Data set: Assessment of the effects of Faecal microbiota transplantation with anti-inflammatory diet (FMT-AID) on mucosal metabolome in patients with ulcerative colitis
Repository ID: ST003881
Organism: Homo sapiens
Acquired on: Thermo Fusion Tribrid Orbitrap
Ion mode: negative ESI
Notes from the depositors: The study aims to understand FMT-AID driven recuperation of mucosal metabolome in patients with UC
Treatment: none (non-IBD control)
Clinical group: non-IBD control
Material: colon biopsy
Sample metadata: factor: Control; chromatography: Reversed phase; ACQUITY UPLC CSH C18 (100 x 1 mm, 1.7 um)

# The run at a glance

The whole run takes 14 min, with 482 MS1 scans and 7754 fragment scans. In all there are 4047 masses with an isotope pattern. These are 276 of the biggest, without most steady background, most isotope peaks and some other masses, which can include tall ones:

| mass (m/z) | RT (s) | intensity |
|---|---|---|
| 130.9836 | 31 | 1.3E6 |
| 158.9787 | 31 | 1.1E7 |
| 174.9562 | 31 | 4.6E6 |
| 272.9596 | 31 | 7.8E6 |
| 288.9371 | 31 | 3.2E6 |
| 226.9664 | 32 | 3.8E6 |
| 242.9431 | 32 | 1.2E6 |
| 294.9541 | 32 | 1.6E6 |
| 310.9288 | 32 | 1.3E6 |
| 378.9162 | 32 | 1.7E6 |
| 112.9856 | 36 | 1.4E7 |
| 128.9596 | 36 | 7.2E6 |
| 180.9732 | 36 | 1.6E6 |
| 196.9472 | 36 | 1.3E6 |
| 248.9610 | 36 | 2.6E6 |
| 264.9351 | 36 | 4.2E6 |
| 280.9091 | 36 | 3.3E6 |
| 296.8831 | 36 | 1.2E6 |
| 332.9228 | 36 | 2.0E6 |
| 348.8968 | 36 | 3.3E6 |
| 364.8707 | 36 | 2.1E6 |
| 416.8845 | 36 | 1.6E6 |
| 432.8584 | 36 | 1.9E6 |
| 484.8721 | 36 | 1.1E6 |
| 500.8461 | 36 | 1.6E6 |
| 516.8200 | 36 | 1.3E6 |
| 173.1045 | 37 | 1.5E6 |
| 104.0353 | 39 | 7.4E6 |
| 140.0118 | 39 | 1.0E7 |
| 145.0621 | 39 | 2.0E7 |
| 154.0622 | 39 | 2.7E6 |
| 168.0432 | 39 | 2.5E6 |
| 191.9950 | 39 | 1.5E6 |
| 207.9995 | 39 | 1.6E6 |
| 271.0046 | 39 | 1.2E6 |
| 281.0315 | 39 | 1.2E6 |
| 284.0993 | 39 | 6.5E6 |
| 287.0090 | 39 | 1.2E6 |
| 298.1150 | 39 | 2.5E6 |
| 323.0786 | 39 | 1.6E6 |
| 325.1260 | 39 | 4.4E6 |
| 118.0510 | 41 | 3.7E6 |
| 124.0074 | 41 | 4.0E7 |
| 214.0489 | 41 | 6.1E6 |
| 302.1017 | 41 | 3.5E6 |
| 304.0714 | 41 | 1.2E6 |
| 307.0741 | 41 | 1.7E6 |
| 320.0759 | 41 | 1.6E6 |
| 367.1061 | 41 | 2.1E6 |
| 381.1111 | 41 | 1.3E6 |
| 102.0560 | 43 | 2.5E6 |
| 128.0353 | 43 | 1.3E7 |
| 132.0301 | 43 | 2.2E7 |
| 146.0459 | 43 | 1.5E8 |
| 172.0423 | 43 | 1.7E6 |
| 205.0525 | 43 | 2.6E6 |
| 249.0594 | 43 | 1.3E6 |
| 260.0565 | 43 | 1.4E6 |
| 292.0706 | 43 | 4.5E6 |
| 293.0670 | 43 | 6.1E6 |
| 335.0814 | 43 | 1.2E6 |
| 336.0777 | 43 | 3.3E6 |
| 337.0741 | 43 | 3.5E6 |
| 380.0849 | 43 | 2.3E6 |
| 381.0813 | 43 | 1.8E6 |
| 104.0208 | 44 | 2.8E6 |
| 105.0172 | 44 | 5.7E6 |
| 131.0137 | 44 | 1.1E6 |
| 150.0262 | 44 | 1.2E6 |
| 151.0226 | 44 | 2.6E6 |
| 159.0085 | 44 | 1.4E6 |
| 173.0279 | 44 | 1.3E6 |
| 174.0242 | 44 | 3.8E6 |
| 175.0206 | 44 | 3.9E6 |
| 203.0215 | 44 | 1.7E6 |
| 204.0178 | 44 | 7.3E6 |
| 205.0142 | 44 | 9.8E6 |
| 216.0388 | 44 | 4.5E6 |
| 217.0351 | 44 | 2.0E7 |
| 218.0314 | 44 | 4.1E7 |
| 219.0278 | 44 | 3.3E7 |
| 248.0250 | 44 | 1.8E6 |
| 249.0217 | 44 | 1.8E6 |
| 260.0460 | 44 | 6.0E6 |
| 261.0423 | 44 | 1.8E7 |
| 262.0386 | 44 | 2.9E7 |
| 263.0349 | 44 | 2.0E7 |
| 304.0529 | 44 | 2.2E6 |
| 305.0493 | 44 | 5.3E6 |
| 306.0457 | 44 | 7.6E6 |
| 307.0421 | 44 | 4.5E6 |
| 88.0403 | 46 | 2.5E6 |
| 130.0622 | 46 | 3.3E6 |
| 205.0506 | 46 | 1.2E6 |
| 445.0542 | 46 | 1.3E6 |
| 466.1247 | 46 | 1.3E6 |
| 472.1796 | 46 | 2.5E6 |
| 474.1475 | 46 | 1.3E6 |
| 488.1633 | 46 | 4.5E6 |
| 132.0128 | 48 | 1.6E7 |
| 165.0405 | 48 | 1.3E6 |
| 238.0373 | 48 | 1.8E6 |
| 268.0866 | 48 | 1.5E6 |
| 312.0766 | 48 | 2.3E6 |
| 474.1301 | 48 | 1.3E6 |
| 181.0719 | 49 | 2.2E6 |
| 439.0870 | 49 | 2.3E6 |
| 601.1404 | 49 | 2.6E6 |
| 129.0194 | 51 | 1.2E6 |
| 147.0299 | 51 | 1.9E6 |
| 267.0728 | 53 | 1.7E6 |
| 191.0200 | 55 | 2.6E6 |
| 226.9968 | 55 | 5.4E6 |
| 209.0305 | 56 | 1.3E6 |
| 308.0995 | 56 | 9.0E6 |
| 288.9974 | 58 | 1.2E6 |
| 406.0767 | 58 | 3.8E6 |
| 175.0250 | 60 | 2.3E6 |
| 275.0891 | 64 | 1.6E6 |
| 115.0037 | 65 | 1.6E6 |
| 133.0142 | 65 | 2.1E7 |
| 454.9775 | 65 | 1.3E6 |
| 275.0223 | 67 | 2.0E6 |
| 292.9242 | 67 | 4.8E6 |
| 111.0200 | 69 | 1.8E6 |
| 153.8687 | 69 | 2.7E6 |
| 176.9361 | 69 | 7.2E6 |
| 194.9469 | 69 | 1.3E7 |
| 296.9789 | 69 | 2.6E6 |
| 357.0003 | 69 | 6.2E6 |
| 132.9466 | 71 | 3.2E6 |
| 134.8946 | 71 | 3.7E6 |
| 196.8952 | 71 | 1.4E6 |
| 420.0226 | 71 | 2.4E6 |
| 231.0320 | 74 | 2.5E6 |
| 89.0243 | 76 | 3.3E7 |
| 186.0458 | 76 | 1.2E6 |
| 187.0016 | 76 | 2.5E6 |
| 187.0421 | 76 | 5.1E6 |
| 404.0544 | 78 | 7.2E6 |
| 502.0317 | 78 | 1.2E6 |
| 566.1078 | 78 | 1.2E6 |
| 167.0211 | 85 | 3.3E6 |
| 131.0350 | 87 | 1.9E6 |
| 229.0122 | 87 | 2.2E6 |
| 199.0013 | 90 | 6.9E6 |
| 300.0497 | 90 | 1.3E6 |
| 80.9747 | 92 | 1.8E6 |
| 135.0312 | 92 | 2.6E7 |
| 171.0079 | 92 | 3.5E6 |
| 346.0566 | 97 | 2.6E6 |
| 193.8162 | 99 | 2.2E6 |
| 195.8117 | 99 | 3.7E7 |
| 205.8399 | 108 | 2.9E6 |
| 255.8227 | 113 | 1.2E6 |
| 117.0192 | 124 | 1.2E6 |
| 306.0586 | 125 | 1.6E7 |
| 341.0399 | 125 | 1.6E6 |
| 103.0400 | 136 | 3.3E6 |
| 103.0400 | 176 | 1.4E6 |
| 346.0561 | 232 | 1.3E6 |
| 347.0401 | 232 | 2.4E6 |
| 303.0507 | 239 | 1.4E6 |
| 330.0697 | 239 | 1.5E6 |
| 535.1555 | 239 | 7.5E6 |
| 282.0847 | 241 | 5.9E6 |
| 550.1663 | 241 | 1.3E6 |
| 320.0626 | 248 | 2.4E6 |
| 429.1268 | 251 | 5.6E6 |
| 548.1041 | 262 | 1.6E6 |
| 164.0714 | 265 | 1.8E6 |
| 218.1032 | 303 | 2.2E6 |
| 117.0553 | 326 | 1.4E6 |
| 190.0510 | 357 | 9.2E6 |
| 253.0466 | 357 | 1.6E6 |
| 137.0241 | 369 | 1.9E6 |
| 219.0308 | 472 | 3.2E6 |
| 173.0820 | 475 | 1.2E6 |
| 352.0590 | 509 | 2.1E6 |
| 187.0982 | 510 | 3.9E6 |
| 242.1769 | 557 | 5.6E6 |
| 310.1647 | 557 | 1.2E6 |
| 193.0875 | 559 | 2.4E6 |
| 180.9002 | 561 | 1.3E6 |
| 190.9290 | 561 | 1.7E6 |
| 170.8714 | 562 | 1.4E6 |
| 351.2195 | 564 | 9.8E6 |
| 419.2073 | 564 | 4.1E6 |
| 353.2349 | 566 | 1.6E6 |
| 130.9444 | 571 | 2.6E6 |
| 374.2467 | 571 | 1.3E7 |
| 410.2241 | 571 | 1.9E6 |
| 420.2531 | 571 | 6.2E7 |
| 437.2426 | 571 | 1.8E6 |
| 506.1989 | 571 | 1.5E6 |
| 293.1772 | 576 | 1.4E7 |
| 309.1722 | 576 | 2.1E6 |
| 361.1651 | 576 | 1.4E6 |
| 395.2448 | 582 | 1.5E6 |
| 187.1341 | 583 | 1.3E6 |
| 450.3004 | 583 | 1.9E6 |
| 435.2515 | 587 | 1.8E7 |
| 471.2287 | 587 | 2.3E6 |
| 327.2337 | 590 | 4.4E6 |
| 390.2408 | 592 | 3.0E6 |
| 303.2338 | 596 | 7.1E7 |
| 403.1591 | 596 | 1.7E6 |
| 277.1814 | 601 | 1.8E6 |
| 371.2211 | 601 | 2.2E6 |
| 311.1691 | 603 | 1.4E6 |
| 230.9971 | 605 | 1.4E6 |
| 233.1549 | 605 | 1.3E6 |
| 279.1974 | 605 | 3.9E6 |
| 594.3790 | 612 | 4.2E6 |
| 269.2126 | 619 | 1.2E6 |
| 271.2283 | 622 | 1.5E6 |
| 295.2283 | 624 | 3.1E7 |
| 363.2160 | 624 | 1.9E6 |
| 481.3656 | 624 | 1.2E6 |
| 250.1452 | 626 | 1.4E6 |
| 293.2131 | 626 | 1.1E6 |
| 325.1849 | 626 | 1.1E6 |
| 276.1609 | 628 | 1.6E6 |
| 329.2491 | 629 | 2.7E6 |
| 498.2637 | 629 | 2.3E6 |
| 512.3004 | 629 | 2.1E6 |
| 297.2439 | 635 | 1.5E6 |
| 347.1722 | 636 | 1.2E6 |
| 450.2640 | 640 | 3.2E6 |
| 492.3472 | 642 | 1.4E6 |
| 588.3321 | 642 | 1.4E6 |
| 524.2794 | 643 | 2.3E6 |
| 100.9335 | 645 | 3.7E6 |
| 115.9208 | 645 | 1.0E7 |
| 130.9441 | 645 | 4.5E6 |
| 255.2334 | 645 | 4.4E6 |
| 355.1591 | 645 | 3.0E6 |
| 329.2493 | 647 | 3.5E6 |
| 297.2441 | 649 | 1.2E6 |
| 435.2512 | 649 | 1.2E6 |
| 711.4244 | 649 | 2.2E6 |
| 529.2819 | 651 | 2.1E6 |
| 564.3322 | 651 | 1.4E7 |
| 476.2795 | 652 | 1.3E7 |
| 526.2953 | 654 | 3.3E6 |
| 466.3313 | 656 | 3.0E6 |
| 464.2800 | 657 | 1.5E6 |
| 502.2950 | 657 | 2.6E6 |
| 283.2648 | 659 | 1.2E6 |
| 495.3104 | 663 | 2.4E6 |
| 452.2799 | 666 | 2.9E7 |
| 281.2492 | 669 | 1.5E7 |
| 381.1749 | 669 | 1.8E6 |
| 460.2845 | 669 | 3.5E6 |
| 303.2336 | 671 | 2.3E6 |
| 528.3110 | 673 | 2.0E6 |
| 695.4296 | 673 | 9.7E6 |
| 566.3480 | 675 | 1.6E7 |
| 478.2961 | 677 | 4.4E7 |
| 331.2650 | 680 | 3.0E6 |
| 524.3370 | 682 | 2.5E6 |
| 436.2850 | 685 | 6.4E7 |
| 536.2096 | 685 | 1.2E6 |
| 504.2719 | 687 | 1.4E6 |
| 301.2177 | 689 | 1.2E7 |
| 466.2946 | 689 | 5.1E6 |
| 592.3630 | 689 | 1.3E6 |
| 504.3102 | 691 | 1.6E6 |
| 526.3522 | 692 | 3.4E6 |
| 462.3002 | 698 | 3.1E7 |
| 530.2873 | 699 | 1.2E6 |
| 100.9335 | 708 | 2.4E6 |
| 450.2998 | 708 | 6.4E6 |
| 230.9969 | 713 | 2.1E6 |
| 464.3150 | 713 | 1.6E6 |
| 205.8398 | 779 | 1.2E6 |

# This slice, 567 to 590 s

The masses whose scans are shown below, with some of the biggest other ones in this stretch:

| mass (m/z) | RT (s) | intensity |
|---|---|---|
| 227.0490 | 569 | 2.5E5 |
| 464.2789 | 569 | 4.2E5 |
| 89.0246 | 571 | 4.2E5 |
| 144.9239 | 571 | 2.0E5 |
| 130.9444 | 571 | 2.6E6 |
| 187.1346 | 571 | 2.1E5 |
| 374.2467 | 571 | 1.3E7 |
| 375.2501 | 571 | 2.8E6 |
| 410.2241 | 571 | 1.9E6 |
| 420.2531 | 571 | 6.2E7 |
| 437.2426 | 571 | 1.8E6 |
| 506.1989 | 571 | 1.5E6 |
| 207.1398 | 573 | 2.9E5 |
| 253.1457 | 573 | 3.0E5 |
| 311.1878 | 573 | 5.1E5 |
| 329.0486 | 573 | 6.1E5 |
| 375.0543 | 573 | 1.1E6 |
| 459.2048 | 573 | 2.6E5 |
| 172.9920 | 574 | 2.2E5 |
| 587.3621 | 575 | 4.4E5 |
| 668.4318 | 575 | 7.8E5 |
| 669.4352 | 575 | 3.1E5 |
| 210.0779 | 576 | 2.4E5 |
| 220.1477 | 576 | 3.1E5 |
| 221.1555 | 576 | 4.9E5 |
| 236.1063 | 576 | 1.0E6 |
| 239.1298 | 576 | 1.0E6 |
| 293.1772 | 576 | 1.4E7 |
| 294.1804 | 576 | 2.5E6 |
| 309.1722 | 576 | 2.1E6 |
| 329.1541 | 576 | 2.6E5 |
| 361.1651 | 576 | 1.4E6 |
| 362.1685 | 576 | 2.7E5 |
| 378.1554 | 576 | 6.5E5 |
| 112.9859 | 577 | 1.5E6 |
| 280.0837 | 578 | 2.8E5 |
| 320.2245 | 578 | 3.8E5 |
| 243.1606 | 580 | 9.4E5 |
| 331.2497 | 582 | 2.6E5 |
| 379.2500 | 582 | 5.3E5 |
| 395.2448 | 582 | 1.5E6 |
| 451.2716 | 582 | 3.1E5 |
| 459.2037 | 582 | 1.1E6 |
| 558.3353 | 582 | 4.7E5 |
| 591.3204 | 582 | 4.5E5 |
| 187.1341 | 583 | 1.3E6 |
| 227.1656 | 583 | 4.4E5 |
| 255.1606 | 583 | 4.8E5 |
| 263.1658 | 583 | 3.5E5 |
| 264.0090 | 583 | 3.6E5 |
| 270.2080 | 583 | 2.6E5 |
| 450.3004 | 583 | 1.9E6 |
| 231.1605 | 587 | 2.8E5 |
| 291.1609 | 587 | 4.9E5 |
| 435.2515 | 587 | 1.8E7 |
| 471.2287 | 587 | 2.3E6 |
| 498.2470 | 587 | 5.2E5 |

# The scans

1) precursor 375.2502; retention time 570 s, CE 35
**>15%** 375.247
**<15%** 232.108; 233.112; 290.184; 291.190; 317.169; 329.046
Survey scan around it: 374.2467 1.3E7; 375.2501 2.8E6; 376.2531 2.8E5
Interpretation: Ion formula probably C21H32N3O3-. The selected precursor is its M+1 isotope peak.

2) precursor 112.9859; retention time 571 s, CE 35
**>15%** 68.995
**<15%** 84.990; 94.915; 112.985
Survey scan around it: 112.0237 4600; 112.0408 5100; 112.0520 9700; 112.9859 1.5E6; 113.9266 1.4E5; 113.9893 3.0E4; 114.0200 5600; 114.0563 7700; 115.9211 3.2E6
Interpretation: Ion C2F3O2-, likely [M-H]- of C2HF3O2; structure open.
Candidates for C2HF3O2 [M-H]-, with the chance of each:
Trifluoroacetic acid, O=C(O)C(F)(F)F (49%)
2,2-difluoro-2-hydroxyacetyl fluoride, O=C(F)C(O)(F)F (17%)
fluoro 2,2-difluoroacetate, O=C(OF)C(F)F (3%)
something else (31%)
Peak formulas, by exact mass:
112.985 C2F3O2- (precursor)
84.990 CF3O- loss of CO
68.995 CF3- loss of CO2

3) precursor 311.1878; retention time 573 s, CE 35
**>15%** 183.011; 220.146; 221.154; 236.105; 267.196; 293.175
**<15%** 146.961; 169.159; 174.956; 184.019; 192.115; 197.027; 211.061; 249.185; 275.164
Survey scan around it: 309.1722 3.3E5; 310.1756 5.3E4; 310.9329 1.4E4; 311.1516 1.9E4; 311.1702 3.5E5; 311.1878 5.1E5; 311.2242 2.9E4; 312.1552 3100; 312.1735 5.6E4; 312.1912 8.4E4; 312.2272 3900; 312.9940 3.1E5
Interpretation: Composition C17H27O5-; not identified further. Another ion of the same compound would help confirm this.
Peak formulas, by exact mass:
293.175 C17H25O4- loss of H2O
275.164 C17H23O3- loss of 2 H2O
267.196 C16H27O3- loss of CO2
249.185 C16H25O2- loss of CH2O3
236.105 C13H16O4-•
221.154 C14H21O2- loss of C3H6O3
220.146 C14H20O2-•
169.159 C11H21O-

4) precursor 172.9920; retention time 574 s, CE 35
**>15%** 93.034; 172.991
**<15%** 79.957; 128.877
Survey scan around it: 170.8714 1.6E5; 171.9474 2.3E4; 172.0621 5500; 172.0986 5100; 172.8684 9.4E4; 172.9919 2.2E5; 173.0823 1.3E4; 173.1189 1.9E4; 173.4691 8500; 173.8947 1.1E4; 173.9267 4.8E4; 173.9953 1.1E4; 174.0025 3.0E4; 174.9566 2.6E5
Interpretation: [M-H]- of C6H6O4S; probably Phenylsulfate, O=S(=O)(O)Oc1ccccc1 or a near isomer.
Candidates for C6H6O4S [M-H]-, with the chance of each:
Phenylsulfate, O=S(=O)(O)Oc1ccccc1 (44%)
O-phenolsulfonic acid, O=S(=O)(O)c1ccccc1O (3%)
something else (53%)
Peak formulas, by exact mass:
172.991 C6H5O4S- (precursor)
93.034 C6H5O- loss of SO3

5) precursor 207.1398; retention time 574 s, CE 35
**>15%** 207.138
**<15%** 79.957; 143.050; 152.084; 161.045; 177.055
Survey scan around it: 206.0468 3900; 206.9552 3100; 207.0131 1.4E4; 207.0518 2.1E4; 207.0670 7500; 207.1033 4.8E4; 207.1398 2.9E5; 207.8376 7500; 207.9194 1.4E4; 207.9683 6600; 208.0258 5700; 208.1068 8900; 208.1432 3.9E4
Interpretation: Ion formula probably C13H19O2-. This scan alone may not settle the call.

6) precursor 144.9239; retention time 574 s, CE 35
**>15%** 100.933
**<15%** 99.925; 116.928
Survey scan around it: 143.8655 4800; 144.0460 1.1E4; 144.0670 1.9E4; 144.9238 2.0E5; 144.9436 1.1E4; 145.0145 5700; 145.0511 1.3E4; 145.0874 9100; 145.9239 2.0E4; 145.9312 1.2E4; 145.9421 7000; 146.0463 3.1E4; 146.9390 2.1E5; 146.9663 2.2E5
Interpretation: Reads as inorganic or metal-containing ion.

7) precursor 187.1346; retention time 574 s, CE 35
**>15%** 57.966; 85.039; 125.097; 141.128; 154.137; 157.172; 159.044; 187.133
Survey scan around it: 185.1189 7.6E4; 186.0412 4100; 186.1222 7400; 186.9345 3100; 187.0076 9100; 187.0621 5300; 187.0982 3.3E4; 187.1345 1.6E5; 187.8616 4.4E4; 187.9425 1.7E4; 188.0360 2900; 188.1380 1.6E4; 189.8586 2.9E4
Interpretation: Composition C10H19O3-; not identified further.
Peak formulas, by exact mass:
187.133 C10H19O3- (precursor)
141.128 C9H17O- loss of CH2O2
125.097 C8H13O- loss of C2H6O2

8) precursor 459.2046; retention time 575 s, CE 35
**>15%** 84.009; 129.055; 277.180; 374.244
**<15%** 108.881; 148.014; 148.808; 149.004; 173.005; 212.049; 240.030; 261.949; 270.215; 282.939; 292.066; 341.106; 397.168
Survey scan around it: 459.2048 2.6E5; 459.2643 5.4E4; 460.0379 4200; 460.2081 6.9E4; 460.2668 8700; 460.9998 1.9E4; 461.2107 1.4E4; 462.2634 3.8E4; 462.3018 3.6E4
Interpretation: Ion formula probably C25H31O8-. This scan alone may not settle the call. Some main peaks are unassigned, so the spectrum may be mixed.

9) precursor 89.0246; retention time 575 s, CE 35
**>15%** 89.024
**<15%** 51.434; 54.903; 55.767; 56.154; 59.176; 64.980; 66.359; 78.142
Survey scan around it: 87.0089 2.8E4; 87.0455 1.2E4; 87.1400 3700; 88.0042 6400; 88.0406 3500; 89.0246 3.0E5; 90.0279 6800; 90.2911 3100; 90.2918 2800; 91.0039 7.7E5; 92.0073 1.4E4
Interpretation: Ion formula probably C3H5O3-. This scan alone may not settle the call.

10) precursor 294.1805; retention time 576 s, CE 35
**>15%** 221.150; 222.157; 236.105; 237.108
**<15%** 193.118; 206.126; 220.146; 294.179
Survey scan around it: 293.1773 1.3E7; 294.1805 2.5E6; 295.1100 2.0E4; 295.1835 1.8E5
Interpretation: Composition C17H25O4-; not identified further. The selected precursor is its M+1 isotope peak.

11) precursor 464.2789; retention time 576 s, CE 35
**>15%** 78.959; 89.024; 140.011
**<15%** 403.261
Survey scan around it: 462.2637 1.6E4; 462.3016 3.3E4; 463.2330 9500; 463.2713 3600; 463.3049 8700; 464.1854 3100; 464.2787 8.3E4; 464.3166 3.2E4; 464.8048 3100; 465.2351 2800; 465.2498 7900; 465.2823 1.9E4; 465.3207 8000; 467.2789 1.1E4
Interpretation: Formula C22H44NO7P ([M-H]-), rings plus double bonds: 2. No structure assigned.
Peak formulas, by exact mass:
403.261 C21H40O5P- loss of CH3NO2
140.011 C2H7NO4P-
89.024 C3H5O3-
78.959 O3P-

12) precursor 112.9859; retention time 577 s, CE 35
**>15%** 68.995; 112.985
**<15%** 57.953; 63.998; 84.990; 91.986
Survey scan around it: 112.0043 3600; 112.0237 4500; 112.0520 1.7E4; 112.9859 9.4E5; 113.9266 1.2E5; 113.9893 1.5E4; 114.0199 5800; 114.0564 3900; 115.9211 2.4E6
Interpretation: Ion C2F3O2-, likely [M-H]- of C2HF3O2; structure open.
Candidates for C2HF3O2 [M-H]-, with the chance of each:
Trifluoroacetic acid, O=C(O)C(F)(F)F (42%)
2,2-difluoro-2-hydroxyacetyl fluoride, O=C(F)C(O)(F)F (16%)
difluoromethyl carbonofluoridate, O=C(F)OC(F)F (3%)
something else (39%)
Peak formulas, by exact mass:
112.985 C2F3O2- (precursor)
84.990 CF3O- loss of CO
68.995 CF3- loss of CO2

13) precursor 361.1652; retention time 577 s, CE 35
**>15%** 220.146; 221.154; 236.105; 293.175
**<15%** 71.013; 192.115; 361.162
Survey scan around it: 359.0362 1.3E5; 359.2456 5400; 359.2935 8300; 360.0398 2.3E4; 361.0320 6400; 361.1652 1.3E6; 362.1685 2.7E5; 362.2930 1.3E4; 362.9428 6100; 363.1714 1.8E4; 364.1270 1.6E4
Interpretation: Tentatively CC(C)(C)C1=CC(O)(CCC(=O)O)C=C(C(C)(C)C)C1=O (C17H26O4, [M-H+HCOONa]-). Another ion of the same compound would help confirm this.
Peak formulas, by exact mass:
361.162 C18H26NaO6- (precursor)
293.175 C17H25O4- loss of CHNaO2
236.105 C13H16O4-•
221.154 C14H21O2-
220.146 C14H20O2-•

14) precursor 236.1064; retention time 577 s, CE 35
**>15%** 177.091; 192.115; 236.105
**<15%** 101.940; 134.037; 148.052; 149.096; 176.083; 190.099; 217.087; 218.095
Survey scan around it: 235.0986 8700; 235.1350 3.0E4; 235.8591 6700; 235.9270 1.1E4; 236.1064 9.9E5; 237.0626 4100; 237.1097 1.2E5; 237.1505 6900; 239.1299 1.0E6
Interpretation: Mass differences fit H2O to 218.095, CO2 to 192.115. Tentative formulas, best first: C9H19NO4P- 0.17. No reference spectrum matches.

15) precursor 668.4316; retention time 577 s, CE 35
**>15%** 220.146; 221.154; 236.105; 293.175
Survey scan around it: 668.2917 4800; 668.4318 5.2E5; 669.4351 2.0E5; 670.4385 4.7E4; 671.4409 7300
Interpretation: Tentative formulas, best first: C36H63NO8P- 0.83; C43H58NO5- 0.15. If right, neutral C36H64NO8P, [M-H]-. Under C36H63NO8P-: assigned ions: 293.175 C17H25O4-, 236.105 C9H19NO4P-, 221.154 C14H21O2-. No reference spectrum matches.

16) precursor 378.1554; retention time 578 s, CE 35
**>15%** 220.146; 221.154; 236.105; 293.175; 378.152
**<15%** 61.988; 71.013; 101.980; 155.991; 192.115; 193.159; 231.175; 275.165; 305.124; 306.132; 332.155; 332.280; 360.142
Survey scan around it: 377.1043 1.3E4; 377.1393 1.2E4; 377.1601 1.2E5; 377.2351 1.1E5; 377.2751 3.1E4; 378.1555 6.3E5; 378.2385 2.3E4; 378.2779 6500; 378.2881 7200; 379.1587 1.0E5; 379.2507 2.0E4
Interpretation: Mass differences fit H2O to 360.142. Tentative formulas, best first: C19H24NO7- 0.88. Under C19H24NO7-: peaks explained: 360.142 C19H22NO6-, 275.165 C17H23O3-, 231.175 C16H23O-, 221.154 C14H21O2-, 71.013 C3H3O2-. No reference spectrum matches.

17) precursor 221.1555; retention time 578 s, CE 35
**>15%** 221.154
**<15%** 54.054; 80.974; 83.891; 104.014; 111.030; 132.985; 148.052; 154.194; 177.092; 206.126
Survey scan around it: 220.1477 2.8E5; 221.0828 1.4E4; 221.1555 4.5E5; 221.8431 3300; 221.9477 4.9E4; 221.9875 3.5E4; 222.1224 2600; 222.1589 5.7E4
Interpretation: Ion formula probably C14H21O2-. Possibly formed in the source.

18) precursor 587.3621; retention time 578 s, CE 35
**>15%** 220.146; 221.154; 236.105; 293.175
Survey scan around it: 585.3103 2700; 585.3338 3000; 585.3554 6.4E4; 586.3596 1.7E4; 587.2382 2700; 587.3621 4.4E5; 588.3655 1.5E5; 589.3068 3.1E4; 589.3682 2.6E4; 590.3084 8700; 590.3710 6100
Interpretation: Appears at about the same time as scan 13, and together they fit one molecule, C17H26O4, as [M-H+HCOONa]- there and [2M-H]- here. So this ion is probably C34H51O8-.
Peak formulas, by exact mass:
293.175 C17H25O4-
236.105 C13H16O4-•
221.154 C14H21O2-
220.146 C14H20O2-•

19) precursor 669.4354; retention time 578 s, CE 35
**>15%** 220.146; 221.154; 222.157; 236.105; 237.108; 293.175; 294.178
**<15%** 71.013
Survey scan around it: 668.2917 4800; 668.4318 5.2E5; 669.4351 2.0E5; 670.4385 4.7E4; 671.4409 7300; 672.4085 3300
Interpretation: Tentative formulas, best first: C35H61N2O10- 0.19. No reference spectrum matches.

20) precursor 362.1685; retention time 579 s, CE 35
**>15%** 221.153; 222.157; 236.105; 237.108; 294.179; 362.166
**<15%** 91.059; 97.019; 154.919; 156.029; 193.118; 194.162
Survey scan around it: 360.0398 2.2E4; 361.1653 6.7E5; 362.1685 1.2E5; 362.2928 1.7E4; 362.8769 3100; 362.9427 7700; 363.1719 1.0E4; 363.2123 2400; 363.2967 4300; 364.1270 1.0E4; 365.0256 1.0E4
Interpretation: Formula: undetermined. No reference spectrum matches.

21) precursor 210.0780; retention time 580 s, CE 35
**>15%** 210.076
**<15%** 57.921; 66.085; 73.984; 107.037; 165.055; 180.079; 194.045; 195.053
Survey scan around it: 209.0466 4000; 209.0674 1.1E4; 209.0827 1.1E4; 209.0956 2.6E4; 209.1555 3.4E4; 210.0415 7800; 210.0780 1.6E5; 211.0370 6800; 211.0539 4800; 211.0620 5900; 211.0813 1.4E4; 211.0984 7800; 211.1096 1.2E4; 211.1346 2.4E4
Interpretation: Ion formula probably C10H12NO4-.
Peak formulas, by exact mass:
210.076 C10H12NO4- (precursor)
195.053 C9H9NO4-•
194.045 C9H8NO4- loss of CH4
165.055 C9H9O3- loss of CH3NO
107.037 C6H5NO-•

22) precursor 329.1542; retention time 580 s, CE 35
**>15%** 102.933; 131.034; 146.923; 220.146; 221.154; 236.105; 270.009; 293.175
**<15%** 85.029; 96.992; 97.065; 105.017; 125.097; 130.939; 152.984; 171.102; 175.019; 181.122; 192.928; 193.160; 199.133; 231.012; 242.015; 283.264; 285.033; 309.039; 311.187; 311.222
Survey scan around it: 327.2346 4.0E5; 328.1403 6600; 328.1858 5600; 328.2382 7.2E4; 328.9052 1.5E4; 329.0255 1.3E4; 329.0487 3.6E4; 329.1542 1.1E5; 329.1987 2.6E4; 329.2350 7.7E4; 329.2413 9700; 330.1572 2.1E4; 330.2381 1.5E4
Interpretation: Elutes with scan 13, and together they fit one molecule, C17H26O4, as [M-H+HCOONa]- there and [M+Cl]- here. The ion is then C17H26ClO4-.

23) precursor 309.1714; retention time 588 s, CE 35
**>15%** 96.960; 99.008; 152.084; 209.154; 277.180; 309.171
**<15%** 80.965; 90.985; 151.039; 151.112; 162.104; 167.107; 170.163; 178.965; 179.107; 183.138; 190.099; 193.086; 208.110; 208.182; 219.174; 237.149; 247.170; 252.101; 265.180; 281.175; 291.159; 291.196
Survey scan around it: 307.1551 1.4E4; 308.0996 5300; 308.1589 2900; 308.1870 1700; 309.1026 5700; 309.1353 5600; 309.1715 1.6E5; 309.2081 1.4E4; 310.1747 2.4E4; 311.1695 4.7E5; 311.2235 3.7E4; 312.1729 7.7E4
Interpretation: Ion formula probably C17H25O5-.
Peak formulas, by exact mass:
309.171 C17H25O5- (precursor)
291.159 C17H23O4- loss of H2O
281.175 C16H25O4- loss of CO
265.180 C16H25O3- loss of CO2
247.170 C16H23O2- loss of CH2O3
237.149 C14H21O3- loss of C3H4O2
219.174 C15H23O- loss of C2H2O4
209.154 C13H21O2-
193.086 C11H13O3-
190.099 C12H14O2-•
183.138 C11H19O2-
179.107 C11H15O2-
167.107 C10H15O2-
162.104 C11H14O-•
152.084 C9H12O2-•
151.112 C10H15O-
151.039 C8H7O3-
99.008 C4H3O3-

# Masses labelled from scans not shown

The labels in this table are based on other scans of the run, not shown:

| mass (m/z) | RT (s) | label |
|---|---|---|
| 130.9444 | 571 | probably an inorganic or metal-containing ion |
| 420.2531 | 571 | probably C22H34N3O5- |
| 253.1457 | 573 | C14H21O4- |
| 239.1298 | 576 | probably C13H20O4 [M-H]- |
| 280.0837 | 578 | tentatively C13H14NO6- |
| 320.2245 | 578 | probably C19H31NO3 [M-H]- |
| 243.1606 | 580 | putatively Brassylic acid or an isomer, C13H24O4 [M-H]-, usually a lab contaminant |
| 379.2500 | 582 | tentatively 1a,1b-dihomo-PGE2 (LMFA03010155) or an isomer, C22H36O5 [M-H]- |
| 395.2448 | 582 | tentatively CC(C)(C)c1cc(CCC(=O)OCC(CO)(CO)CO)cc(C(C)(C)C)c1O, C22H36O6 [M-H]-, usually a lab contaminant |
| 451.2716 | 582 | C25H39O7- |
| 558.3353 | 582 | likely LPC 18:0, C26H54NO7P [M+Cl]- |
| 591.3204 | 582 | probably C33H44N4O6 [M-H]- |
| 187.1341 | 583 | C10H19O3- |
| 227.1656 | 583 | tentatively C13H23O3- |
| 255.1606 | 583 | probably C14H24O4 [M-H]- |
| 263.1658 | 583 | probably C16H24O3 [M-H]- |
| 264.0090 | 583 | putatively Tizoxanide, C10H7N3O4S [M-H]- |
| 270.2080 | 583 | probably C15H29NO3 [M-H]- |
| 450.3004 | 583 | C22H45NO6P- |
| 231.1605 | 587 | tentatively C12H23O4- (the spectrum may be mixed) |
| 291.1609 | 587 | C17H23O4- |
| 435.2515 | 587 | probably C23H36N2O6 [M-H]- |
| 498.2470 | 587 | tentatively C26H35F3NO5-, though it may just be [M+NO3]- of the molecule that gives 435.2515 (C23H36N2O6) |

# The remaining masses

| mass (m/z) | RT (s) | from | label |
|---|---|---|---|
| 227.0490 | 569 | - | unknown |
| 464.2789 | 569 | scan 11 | probably C22H44NO7P [M-H]- |
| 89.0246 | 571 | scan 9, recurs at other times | tentatively C3H5O3- (perhaps background, or a peak's tail) |
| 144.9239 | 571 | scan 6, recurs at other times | probably an inorganic or metal-containing ion (perhaps background, or a peak's tail) |
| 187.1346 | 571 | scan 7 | C10H19O3- |
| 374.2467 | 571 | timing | probably [M-H]- of the molecule that gives 420.2531 (C21H33N3O3) |
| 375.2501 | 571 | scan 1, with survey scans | probably an isotope peak of 374.2467 |
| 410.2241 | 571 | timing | probably [M+Cl]- of the molecule that gives 420.2531 (C21H33N3O3) |
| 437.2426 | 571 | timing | probably [M+NO3]- of the molecule that gives 420.2531 (C21H33N3O3) |
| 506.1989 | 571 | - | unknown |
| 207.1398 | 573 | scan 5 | tentatively C13H19O2- |
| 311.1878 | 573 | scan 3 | probably C17H27O5- |
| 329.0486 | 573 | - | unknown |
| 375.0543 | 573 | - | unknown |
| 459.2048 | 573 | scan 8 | tentatively C25H31O8- (the spectrum may be mixed) |
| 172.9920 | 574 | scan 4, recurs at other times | likely Phenylsulfate or an isomer, C6H6O4S [M-H]- (perhaps background, or a peak's tail) |
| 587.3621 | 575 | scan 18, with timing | probably [2M-H]- of the molecule that gives 361.1651 (tentatively CC(C)(C)C1=CC(O)(CCC(=O)O)C=C(C(C)(C)C)C1=O), usually a lab contaminant |
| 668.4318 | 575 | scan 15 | unknown |
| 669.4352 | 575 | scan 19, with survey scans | probably an isotope peak of 668.4318 |
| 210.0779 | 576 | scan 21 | tentatively C10H12NO4- |
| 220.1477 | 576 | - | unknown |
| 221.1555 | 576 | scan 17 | tentatively C14H21O2- |
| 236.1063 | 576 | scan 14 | unknown |
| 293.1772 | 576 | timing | probably [M-H]- of the molecule that gives 361.1651 (tentatively CC(C)(C)C1=CC(O)(CCC(=O)O)C=C(C(C)(C)C)C1=O), usually a lab contaminant |
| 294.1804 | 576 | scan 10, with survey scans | probably an isotope peak of 293.1772 |
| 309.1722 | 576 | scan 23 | tentatively C17H25O5- |
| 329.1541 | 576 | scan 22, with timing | probably [M+Cl]- of the molecule that gives 361.1651 (tentatively CC(C)(C)C1=CC(O)(CCC(=O)O)C=C(C(C)(C)C)C1=O), usually a lab contaminant |
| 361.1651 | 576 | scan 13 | tentatively CC(C)(C)C1=CC(O)(CCC(=O)O)C=C(C(C)(C)C)C1=O, C17H26O4 [M-H+HCOONa]-, usually a lab contaminant |
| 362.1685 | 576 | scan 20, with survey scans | probably an isotope peak of 361.1651 |
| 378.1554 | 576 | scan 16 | unknown |
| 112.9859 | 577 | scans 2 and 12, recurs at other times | probably C2HF3O2 [M-H]- (perhaps background, or a peak's tail) |
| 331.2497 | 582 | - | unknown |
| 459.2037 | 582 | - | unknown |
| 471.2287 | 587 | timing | probably [M+Cl]- of the molecule that gives 435.2515 (C23H36N2O6) |

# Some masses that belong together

- At 571 s, 4 masses probably come from one molecule, C21H33N3O3: 420.2531 [M+HCOO]-, 374.2467 [M-H]-, 410.2241 [M+Cl]- and 437.2426 [M+NO3]-.
- At 576 s, 4 masses probably come from one molecule, tentatively CC(C)(C)C1=CC(O)(CCC(=O)O)C=C(C(C)(C)C)C1=O (C17H26O4), usually a lab contaminant: 361.1651 [M-H+HCOONa]-, 293.1772 [M-H]-, 329.1541 [M+Cl]- and 587.3621 [2M-H]-.
- At 587 s, 2 masses probably come from one molecule, C23H36N2O6: 435.2515 [M-H]- and 471.2287 [M+Cl]-.